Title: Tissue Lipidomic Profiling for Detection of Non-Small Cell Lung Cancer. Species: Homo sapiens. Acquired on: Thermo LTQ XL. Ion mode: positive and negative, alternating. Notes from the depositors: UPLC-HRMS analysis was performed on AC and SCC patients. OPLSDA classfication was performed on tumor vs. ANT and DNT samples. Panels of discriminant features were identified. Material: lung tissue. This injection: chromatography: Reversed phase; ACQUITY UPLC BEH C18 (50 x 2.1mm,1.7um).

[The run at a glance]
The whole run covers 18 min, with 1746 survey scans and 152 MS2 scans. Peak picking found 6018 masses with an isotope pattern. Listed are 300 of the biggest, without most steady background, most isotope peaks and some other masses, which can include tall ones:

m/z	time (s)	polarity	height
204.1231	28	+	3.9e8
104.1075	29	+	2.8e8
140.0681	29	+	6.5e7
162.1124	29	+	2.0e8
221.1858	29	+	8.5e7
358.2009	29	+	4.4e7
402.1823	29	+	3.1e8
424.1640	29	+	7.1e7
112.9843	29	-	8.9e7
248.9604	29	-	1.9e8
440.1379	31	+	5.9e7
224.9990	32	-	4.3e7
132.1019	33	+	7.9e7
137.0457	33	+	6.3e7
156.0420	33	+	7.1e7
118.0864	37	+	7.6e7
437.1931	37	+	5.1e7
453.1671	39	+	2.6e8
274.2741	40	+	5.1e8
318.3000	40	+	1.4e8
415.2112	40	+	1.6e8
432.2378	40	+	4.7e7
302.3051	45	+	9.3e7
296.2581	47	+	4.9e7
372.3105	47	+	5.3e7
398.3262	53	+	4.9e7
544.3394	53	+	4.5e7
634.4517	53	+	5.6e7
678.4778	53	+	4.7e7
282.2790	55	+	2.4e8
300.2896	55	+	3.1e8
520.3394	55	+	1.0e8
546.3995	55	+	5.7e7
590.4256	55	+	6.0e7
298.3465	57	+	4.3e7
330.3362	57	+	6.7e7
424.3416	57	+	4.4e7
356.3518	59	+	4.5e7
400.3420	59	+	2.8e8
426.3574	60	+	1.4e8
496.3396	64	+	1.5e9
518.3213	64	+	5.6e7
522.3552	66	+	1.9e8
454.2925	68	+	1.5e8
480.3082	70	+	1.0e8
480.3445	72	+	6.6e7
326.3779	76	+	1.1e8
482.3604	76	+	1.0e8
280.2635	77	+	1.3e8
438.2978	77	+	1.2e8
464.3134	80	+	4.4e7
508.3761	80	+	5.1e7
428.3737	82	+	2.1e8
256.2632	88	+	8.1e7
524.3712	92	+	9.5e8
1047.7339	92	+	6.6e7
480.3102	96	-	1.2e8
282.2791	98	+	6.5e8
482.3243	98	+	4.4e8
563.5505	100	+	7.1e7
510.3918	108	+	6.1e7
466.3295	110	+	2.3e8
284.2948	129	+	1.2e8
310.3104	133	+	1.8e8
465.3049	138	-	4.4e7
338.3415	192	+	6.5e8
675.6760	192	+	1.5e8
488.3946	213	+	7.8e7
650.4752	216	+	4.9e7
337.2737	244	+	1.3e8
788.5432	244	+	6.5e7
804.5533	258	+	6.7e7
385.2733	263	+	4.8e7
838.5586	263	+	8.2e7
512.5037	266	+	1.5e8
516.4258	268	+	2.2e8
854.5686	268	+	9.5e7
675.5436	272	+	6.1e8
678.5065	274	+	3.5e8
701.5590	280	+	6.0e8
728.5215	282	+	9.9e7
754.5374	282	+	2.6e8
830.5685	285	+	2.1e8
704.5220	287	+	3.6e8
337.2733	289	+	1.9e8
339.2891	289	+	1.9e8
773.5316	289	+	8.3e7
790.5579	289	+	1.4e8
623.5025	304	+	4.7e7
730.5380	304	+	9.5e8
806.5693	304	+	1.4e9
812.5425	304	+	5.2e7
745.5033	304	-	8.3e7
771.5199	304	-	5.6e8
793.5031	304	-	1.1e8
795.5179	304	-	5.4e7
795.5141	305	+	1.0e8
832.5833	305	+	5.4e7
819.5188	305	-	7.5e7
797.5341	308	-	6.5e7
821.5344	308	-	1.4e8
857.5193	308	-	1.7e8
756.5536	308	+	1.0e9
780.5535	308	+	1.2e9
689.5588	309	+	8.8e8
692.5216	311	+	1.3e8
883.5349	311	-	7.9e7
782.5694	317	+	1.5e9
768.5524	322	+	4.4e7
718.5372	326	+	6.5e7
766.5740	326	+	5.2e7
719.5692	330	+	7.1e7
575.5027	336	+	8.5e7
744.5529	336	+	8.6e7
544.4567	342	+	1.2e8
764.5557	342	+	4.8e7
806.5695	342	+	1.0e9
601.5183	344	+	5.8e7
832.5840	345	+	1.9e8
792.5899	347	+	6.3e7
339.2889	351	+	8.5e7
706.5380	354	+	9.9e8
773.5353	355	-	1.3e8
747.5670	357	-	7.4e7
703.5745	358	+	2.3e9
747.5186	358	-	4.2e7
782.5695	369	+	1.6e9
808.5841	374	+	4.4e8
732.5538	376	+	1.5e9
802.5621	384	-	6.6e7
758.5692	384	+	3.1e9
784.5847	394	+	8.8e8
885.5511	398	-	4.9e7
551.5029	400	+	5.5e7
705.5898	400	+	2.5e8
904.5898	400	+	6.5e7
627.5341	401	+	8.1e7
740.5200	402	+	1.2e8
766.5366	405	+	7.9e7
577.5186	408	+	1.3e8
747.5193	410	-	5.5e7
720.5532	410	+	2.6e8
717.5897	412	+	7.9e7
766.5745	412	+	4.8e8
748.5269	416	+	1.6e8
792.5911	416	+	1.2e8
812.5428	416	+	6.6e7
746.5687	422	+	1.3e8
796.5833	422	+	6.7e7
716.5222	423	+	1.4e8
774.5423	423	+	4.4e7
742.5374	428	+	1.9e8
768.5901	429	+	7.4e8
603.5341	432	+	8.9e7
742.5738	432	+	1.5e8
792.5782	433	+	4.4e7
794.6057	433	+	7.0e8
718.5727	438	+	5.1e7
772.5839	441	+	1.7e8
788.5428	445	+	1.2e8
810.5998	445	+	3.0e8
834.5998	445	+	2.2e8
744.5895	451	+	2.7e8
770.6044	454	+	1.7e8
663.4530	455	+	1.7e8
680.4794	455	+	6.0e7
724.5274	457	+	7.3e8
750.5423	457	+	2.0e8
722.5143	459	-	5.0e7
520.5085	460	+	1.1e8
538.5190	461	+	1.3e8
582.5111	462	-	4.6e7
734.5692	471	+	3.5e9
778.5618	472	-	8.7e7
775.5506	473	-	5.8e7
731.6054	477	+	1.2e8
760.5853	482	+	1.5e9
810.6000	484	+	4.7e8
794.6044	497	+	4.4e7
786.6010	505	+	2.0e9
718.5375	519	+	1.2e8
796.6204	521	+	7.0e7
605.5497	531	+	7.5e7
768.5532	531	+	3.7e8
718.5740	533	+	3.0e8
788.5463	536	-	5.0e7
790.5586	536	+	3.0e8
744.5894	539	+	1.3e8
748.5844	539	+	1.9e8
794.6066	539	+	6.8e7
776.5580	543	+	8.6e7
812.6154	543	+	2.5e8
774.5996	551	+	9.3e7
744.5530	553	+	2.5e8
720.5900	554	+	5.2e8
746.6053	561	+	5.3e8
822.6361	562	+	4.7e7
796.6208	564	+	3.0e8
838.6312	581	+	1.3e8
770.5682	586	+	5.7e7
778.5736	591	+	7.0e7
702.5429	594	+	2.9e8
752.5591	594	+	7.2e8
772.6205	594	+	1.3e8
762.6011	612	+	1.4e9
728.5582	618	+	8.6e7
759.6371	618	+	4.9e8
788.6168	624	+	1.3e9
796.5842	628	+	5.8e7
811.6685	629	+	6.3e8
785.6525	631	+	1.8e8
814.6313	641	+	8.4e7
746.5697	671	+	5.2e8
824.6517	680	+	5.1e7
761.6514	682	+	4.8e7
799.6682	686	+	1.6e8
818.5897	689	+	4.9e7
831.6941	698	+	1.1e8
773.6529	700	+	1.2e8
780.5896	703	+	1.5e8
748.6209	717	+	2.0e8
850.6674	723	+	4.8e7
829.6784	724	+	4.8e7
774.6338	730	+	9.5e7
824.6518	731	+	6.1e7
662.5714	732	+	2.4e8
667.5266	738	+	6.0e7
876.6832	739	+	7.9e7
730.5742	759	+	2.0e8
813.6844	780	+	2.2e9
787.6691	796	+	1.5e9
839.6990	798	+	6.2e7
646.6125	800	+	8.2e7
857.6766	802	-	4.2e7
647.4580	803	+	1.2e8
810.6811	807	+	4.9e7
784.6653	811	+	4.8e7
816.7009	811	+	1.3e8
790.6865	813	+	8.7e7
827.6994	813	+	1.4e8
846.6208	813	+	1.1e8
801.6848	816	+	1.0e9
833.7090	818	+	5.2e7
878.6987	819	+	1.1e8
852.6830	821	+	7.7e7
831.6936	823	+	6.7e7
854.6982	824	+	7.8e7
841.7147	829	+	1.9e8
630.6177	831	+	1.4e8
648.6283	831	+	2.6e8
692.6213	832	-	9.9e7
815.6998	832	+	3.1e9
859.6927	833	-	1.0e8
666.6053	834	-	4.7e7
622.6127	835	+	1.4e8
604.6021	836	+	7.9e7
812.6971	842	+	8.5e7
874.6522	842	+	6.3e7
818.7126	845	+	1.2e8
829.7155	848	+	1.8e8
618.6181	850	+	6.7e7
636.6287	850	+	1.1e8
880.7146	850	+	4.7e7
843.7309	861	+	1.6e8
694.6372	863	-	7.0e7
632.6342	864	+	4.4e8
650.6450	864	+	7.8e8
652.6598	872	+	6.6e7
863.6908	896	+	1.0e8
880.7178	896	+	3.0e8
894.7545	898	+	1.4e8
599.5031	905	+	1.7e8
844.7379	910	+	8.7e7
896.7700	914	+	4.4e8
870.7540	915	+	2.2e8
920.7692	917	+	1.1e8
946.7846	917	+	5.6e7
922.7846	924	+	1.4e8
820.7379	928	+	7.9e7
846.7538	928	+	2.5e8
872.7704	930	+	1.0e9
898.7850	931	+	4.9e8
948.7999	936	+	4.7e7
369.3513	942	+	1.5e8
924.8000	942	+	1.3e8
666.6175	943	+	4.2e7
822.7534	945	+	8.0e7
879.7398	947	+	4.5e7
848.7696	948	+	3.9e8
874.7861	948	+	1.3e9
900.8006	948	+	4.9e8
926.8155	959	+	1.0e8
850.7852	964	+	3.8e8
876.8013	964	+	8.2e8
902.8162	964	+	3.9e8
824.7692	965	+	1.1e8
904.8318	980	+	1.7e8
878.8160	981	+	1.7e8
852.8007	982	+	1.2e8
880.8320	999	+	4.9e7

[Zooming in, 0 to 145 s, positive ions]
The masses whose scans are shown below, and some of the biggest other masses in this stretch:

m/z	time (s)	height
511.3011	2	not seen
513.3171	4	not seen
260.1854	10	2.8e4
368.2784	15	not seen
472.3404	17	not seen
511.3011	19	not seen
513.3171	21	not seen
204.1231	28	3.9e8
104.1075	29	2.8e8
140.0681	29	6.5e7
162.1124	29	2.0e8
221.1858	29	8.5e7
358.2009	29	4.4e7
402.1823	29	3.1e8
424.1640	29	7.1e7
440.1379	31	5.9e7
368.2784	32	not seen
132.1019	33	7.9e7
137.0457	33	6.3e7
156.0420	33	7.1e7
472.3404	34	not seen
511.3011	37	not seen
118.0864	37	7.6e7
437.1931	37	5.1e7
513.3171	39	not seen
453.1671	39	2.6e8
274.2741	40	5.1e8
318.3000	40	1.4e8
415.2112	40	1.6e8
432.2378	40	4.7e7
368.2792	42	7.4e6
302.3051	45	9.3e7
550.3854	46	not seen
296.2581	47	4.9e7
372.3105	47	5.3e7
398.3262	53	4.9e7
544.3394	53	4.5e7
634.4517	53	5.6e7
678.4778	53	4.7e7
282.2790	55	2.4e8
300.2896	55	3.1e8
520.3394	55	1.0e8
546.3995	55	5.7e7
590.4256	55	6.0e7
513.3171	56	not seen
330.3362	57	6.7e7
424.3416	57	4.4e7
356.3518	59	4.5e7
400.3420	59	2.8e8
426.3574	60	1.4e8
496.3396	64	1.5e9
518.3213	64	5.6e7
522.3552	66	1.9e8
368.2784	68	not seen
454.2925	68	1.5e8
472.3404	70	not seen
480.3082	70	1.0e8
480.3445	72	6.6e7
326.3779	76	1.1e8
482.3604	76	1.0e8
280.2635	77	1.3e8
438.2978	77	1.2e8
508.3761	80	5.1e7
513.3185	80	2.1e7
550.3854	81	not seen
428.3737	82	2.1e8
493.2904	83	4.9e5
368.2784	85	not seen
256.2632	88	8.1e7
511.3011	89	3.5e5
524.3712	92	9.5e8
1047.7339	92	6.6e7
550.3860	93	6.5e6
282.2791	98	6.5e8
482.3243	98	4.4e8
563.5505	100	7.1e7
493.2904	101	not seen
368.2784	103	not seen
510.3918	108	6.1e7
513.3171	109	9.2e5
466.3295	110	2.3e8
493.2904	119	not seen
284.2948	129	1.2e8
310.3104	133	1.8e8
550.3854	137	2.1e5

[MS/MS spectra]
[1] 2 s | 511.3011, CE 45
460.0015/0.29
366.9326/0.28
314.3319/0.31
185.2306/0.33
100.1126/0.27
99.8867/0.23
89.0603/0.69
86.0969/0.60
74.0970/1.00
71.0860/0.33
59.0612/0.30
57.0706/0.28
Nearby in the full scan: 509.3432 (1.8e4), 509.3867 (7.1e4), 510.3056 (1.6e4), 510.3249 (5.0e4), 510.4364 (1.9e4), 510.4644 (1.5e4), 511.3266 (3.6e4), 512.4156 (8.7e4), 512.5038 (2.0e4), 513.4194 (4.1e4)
Small ions: 100.1126 C6H14N+, 89.0603 C4H9O2+, 86.0969 C5H12N+, 74.0970 C4H12N+, 71.0860 C5H11+. Formula candidates: C26H43N2O8+, score 0.20. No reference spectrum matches.

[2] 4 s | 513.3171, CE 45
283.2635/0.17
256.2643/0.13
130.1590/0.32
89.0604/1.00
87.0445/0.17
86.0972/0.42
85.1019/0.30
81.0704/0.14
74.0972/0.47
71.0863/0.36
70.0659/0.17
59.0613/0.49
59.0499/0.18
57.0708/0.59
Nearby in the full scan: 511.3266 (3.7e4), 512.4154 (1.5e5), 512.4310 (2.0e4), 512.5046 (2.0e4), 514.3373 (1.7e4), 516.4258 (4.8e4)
Small ions: 130.1590 C8H20N+, 87.0445 C4H7O2+, 81.0704 C6H9+. Formula: undetermined. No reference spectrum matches.

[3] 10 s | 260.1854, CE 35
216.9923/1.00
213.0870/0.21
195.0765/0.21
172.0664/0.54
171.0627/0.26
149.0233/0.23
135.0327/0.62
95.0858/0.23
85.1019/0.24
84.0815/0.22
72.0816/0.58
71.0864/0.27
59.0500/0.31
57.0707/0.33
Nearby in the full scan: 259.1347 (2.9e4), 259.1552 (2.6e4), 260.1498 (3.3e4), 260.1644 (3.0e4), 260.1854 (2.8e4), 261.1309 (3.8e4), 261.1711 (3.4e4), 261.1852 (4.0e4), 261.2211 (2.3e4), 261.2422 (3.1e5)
Tentative composition C13H26NO4+. The spectrum may be mixed.

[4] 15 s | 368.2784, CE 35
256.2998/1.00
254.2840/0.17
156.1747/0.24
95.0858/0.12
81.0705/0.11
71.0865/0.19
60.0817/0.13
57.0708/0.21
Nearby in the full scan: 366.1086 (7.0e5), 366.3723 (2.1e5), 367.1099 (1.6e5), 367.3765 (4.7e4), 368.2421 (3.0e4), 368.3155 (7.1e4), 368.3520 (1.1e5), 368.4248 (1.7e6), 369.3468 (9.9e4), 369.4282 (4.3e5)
Ion formula C21H38NO4+; adduct and structure open.

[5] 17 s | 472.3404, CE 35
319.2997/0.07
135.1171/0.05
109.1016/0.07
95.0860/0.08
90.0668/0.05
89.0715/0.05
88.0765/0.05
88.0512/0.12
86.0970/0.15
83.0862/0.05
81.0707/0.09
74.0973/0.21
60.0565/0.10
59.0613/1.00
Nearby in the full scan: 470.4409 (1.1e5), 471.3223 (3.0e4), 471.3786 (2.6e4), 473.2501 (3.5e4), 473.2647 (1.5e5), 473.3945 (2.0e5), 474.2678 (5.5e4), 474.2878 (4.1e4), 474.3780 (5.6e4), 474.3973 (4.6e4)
Small ions: 135.1171 C10H15+, 109.1016 C8H13+, 95.0860 C7H11+, 89.0715 C3H9N2O+, 86.0970 C5H12N+, 83.0862 C6H11+. Formula: undetermined. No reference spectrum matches.

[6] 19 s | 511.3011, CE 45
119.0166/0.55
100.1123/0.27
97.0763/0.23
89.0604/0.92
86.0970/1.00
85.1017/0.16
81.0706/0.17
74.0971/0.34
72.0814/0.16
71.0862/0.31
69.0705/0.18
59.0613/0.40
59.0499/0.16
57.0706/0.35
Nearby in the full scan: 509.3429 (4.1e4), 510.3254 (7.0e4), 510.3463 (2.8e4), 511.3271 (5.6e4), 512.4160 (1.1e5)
Small ions: 100.1123 C6H14N+, 97.0763 C5H9N2+, 86.0970 C5H12N+, 85.1017 C6H13+, 74.0971 C4H12N+, 72.0814 C4H10N+, 69.0705 C5H9+. Formula: undetermined. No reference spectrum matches.

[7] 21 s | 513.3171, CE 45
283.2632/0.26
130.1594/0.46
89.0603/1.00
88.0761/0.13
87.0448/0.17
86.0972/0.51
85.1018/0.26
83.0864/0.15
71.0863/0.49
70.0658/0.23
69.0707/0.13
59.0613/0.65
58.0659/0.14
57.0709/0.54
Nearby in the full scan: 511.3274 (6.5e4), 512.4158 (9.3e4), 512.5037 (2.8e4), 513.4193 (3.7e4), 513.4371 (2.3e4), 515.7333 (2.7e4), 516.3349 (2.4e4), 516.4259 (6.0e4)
Small ions: 130.1594 C8H20N+, 89.0603 C4H9O2+, 88.0761 C4H10NO+, 85.1018 C6H13+. Formula: undetermined. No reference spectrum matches.

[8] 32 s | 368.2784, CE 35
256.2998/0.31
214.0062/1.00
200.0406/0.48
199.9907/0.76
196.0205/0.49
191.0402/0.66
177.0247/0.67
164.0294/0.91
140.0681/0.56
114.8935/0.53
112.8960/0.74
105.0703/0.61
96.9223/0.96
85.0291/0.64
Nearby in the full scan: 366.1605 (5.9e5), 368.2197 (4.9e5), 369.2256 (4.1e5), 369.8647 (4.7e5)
Small ions: 105.0703 C8H9+. Formula: undetermined. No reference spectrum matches.

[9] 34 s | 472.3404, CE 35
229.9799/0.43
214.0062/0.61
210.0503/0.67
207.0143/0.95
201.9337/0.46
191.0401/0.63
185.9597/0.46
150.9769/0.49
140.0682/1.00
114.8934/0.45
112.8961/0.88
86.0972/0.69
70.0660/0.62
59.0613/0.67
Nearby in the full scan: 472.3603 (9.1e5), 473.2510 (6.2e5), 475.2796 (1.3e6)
Formula: undetermined. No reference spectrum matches.

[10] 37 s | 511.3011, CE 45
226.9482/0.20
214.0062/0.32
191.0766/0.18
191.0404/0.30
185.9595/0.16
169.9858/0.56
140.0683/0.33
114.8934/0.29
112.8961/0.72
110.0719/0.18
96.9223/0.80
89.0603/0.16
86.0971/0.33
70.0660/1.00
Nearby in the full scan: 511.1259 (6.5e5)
Small ions: 89.0603 C4H9O2+, 86.0971 C5H12N+. Formula: undetermined. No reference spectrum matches.

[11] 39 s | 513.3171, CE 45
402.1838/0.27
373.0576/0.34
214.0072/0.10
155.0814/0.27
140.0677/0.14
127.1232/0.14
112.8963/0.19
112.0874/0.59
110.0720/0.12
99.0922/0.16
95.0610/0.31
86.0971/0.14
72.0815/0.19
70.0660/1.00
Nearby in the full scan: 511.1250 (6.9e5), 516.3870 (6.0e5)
Small ions: 155.0814 C7H11N2O2+, 127.1232 C7H15N2+, 99.0922 C5H11N2+, 95.0610 C5H7N2+, 86.0971 C5H12N+. Formula: undetermined. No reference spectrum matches.

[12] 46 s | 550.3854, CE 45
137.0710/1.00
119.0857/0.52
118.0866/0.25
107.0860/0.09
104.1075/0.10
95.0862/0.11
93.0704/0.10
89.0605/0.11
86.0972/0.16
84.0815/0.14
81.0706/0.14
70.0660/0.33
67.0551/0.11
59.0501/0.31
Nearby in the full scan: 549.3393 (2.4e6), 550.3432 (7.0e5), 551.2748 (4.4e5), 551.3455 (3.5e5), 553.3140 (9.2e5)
Small ions: 137.0710 C7H9N2O+, 119.0857 C9H11+, 118.0866 C5H12NO2+, 107.0860 C8H11+, 104.1075 C5H14NO+, 93.0704 C7H9+. Formula: undetermined. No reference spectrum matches.

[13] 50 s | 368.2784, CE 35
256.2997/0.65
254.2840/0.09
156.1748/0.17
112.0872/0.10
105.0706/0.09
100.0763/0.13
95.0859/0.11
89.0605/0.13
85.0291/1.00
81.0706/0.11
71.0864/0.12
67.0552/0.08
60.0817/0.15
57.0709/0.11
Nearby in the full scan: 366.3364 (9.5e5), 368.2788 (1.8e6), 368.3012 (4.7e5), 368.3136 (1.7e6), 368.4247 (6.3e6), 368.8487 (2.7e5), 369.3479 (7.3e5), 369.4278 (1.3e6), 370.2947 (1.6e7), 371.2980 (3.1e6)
Ion formula C21H38NO4+; adduct and structure open. This scan alone may not settle the call. The spectrum may be mixed.
Peaks:
m/z 254.2840 C17H36N+
m/z 156.1748 C10H22N+
m/z 105.0706 C8H9+
m/z 100.0763 C5H10NO+
m/z 95.0859 C7H11+
m/z 85.0291 C4H5O2+
m/z 81.0706 C6H9+
m/z 71.0864 C5H11+
m/z 60.0817 C3H10N+

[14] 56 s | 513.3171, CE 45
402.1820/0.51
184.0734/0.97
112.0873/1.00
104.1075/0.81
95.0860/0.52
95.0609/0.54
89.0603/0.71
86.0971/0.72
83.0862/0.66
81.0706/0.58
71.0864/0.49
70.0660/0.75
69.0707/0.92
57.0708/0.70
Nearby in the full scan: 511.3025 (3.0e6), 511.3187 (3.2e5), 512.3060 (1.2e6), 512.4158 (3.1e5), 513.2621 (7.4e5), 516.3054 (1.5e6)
Small ions: 104.1075 C5H14NO+, 95.0860 C7H11+, 95.0609 C5H7N2+, 89.0603 C4H9O2+, 86.0971 C5H12N+. Formula: undetermined. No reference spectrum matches.

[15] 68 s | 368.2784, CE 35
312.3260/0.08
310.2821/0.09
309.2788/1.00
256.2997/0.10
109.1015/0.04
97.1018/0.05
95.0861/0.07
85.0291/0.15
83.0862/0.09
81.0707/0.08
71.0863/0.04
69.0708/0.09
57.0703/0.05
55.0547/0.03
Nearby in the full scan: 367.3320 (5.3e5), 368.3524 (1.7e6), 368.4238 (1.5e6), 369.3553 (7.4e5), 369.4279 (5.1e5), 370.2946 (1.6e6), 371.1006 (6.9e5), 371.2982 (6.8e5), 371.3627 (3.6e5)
Small ions: 97.1018 C7H13+, 95.0861 C7H11+. Formula candidates: C21H38NO4+, score 0.42. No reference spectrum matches.

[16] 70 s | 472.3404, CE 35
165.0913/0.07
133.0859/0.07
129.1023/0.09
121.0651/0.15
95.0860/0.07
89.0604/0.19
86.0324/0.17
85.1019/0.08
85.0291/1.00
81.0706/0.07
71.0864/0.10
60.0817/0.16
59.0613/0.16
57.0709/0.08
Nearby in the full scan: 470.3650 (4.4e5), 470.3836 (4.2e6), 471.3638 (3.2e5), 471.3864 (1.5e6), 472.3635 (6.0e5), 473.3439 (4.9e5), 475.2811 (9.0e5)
Small ions: 165.0913 C10H13O2+, 133.0859 C6H13O3+, 129.1023 C6H13N2O+, 121.0651 C8H9O+, 95.0860 C7H11+, 89.0604 C4H9O2+. Formula: undetermined. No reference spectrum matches.

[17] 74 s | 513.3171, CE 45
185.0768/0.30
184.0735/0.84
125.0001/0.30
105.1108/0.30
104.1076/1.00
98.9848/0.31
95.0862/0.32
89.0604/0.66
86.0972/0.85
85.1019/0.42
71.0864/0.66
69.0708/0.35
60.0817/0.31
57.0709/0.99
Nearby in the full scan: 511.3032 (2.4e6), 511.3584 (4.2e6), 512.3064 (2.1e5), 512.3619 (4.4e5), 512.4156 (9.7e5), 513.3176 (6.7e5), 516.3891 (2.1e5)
Small ions: 104.1076 C5H14NO+. Formula: undetermined. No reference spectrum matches.

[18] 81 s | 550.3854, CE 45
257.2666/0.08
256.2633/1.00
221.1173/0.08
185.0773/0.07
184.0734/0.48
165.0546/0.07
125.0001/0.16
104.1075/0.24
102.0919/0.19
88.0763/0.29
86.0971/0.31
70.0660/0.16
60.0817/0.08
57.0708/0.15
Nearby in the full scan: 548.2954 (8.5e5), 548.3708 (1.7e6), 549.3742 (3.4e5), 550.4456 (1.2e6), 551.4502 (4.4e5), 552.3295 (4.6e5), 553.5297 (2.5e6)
Lipid: LPC 20:1 (C28H56NO7P, [M+H]+).
Peaks:
m/z 256.2633 C16H34NO+
m/z 221.1173 C13H17O3+
m/z 184.0734 C5H15NO4P+
m/z 165.0546 C9H9O3+
m/z 125.0001 C2H6O4P+
m/z 104.1075 C5H14NO+
m/z 102.0919 C5H12NO+
m/z 88.0763 C4H10NO+
m/z 86.0971 C5H12N+
m/z 70.0660 C4H8N+

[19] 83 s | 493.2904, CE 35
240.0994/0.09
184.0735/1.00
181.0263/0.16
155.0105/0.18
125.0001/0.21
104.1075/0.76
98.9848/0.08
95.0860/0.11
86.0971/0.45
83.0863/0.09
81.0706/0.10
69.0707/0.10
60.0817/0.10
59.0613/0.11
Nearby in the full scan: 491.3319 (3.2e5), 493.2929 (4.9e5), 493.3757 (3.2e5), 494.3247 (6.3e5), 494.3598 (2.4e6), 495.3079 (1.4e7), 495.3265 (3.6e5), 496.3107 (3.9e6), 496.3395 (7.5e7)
Small ions: 104.1075 C5H14NO+, 95.0860 C7H11+. Formula: undetermined. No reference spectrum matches.

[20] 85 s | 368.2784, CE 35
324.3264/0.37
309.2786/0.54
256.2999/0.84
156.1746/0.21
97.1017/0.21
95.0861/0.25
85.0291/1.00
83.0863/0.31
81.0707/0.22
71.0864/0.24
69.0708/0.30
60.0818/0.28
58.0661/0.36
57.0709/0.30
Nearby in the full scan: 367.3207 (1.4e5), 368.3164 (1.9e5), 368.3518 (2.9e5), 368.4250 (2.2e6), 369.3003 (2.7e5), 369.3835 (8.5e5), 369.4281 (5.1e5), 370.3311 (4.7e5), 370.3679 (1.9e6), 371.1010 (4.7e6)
Small ions: 156.1746 C10H22N+, 97.1017 C7H13+, 95.0861 C7H11+. Formula: undetermined. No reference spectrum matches.

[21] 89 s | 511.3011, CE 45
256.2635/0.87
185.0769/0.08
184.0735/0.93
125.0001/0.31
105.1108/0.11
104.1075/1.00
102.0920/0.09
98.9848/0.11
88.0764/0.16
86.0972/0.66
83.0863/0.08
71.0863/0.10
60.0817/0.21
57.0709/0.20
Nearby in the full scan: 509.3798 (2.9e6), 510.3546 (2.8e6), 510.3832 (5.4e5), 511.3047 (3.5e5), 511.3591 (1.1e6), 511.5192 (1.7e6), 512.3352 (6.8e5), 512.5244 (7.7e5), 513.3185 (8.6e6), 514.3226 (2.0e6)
Small ions: 104.1075 C5H14NO+, 102.0920 C5H12NO+. Formula candidates: C26H43N2O8+, score 0.12. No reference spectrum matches. The spectrum may be mixed.

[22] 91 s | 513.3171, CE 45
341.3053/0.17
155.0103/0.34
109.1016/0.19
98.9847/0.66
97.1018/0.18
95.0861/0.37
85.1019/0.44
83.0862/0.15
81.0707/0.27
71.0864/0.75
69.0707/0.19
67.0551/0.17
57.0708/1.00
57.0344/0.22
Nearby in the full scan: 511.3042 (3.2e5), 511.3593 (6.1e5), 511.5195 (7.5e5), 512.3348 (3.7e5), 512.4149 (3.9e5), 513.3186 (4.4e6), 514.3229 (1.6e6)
Tentative composition C24H50O9P+.
Peaks:
m/z 341.3053 C21H41O3+
m/z 155.0103 C3H8O5P+
m/z 109.1016 C8H13+
m/z 98.9847 H4O4P+
m/z 97.1018 C7H13+
m/z 95.0861 C7H11+
m/z 85.1019 C6H13+
m/z 83.0862 C6H11+
m/z 81.0707 C6H9+
m/z 71.0864 C5H11+
m/z 69.0707 C5H9+
m/z 67.0551 C5H7+

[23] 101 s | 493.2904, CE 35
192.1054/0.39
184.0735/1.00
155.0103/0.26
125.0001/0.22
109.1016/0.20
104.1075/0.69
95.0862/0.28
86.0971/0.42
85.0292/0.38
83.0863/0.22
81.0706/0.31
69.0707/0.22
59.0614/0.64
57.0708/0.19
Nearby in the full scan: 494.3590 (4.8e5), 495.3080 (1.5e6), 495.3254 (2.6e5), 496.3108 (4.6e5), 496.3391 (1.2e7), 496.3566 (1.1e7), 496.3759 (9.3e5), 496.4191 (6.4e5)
Small ions: 109.1016 C8H13+, 104.1075 C5H14NO+. Formula: undetermined. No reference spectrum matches.

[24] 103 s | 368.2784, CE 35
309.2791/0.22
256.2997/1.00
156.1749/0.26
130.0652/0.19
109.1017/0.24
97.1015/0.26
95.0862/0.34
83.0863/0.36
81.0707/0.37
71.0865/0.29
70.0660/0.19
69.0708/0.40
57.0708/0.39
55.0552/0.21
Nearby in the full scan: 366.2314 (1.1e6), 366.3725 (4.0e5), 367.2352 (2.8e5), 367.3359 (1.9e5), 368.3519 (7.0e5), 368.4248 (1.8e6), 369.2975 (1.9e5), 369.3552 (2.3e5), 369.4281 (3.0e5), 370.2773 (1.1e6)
Ion formula C21H38NO4+; adduct and structure open.
Peaks:
m/z 309.2791 C20H37O2+ (loss of CHNO2)
m/z 156.1749 C10H22N+
m/z 130.0652 C9H8N+
m/z 109.1017 C8H13+
m/z 97.1015 C7H13+
m/z 95.0862 C7H11+
m/z 83.0863 C6H11+
m/z 81.0707 C6H9+
m/z 70.0660 C4H8N+
m/z 69.0708 C5H9+

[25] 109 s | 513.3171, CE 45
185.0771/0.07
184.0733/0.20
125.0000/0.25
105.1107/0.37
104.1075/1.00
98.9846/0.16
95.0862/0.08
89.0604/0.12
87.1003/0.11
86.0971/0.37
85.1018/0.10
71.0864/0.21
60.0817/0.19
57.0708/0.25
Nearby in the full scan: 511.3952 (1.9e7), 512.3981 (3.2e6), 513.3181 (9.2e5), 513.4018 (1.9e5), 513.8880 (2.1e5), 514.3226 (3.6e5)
Small ions: 104.1075 C5H14NO+, 85.1018 C6H13+. Formula: undetermined. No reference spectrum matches.

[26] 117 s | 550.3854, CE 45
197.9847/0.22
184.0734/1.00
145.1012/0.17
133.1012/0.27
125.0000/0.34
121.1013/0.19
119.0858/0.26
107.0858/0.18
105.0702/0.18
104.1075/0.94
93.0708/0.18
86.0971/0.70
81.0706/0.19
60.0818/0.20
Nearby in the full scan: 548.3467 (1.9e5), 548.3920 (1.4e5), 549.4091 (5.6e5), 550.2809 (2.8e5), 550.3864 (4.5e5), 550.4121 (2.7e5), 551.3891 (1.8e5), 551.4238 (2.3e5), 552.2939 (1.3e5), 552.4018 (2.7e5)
Ion C28H57NO7P+, likely [M+H]+ of C28H56NO7P; structure open.
Peaks:
m/z 184.0734 C5H15NO4P+
m/z 145.1012 C11H13+
m/z 133.1012 C10H13+
m/z 125.0000 C2H6O4P+
m/z 121.1013 C9H13+
m/z 119.0858 C9H11+
m/z 107.0858 C8H11+
m/z 105.0702 C8H9+
m/z 104.1075 C5H14NO+
m/z 86.0971 C5H12N+
m/z 81.0706 C6H9+

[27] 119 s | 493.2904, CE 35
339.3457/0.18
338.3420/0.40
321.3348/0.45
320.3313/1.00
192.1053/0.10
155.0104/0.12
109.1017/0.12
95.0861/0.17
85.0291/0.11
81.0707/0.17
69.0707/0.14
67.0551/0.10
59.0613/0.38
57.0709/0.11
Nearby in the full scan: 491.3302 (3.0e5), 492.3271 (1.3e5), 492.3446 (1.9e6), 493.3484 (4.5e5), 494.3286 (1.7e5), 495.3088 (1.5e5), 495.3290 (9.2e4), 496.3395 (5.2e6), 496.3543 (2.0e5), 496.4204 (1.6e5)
Small ions: 109.1017 C8H13+, 95.0861 C7H11+. Formula: undetermined. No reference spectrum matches.

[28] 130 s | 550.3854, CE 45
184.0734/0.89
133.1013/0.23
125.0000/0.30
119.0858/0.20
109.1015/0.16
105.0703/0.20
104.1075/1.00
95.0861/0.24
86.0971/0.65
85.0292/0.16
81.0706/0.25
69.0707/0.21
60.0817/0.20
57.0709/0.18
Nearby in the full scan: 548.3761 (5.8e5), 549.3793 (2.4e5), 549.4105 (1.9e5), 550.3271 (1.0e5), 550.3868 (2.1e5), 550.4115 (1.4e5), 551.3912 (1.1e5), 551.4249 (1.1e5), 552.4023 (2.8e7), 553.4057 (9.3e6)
Ion formula C28H57NO7P+; adduct and structure open. Class: Glycerophospholipids.
Peaks:
m/z 184.0734 C5H15NO4P+
m/z 133.1013 C10H13+
m/z 125.0000 C2H6O4P+
m/z 119.0858 C9H11+
m/z 109.1015 C8H13+
m/z 105.0703 C8H9+
m/z 104.1075 C5H14NO+
m/z 95.0861 C7H11+
m/z 86.0971 C5H12N+
m/z 85.0292 C4H5O2+
m/z 81.0706 C6H9+
m/z 69.0707 C5H9+

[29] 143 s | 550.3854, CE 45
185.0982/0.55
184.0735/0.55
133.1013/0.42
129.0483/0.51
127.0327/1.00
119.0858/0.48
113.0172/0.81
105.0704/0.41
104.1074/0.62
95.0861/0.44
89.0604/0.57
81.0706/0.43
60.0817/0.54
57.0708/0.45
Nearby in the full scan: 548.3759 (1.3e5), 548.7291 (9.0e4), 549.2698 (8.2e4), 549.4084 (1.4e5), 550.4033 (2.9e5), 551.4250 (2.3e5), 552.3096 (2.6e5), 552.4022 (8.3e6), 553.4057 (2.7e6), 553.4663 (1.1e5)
lysophosphatidylcholine; LPC 20:1; C28H56NO7P; [M+H]+.
Peaks:
m/z 184.0735 C5H15NO4P+
m/z 133.1013 C10H13+
m/z 119.0858 C9H11+
m/z 105.0704 C8H9+
m/z 104.1074 C5H14NO+
m/z 95.0861 C7H11+
m/z 81.0706 C6H9+
m/z 60.0817 C3H10N+

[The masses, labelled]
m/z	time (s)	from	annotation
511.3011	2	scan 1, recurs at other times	unassigned (perhaps background, or a peak's tail)
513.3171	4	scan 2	unassigned
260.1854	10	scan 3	tentatively C13H26NO4+ (the spectrum may be mixed)
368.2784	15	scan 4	probably C21H38NO4+ (not in the survey scan, so doubtful)
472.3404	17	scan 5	unassigned
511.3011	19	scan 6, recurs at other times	unassigned (perhaps background, or a peak's tail)
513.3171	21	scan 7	unassigned
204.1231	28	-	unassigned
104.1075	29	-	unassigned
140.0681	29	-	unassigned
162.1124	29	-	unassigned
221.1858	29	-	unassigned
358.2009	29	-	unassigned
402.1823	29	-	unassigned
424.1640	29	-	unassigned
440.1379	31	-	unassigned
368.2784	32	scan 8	unassigned
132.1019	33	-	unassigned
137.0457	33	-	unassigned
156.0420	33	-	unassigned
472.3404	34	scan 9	unassigned
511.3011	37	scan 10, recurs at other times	unassigned (perhaps background, or a peak's tail)
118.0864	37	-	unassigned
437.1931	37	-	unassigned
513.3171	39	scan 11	unassigned
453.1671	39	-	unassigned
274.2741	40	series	probably a PEG-type polymer or detergent, one of a series 44.026 Da apart in neutral mass
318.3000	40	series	probably a PEG-type polymer or detergent, one of a series 44.026 Da apart in neutral mass
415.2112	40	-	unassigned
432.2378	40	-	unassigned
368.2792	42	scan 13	probably C21H38NO4+ (the spectrum may be mixed)
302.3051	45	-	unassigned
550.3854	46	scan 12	unassigned
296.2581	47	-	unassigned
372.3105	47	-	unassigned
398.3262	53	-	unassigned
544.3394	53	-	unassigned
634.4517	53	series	probably a PEG-type polymer or detergent, one of a series 44.026 Da apart in neutral mass
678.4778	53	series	probably a PEG-type polymer or detergent, one of a series 44.026 Da apart in neutral mass
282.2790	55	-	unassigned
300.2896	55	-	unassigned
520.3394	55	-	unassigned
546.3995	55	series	probably a PEG-type polymer or detergent, one of a series 44.026 Da apart in neutral mass
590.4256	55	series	probably a PEG-type polymer or detergent, one of a series 44.026 Da apart in neutral mass
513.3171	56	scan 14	unassigned
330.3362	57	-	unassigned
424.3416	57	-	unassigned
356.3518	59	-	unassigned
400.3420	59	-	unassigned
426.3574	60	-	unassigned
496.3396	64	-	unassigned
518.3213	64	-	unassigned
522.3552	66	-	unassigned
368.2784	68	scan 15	unassigned
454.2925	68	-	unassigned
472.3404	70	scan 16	unassigned
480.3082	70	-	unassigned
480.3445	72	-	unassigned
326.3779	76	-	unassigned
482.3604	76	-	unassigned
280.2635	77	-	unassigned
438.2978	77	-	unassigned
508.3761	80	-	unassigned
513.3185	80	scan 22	tentatively C24H50O9P+
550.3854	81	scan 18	LPC 20:1, C28H56NO7P [M+H]+ (not in the survey scan, so doubtful)
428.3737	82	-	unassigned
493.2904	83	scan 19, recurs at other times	unassigned (perhaps background, or a peak's tail)
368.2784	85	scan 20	unassigned
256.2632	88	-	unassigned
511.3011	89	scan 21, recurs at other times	unassigned (perhaps background, or a peak's tail)
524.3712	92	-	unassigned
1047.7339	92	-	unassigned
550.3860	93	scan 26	probably C28H56NO7P [M+H]+
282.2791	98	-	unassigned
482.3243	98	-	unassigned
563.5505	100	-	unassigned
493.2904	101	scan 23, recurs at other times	unassigned (perhaps background, or a peak's tail)
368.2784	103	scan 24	C21H38NO4+ (not in the survey scan, so doubtful)
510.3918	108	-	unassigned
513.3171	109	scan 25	unassigned
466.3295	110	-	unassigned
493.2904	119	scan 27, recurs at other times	unassigned (perhaps background, or a peak's tail)
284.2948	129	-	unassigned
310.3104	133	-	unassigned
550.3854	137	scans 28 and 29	LPC 20:1, C28H56NO7P [M+H]+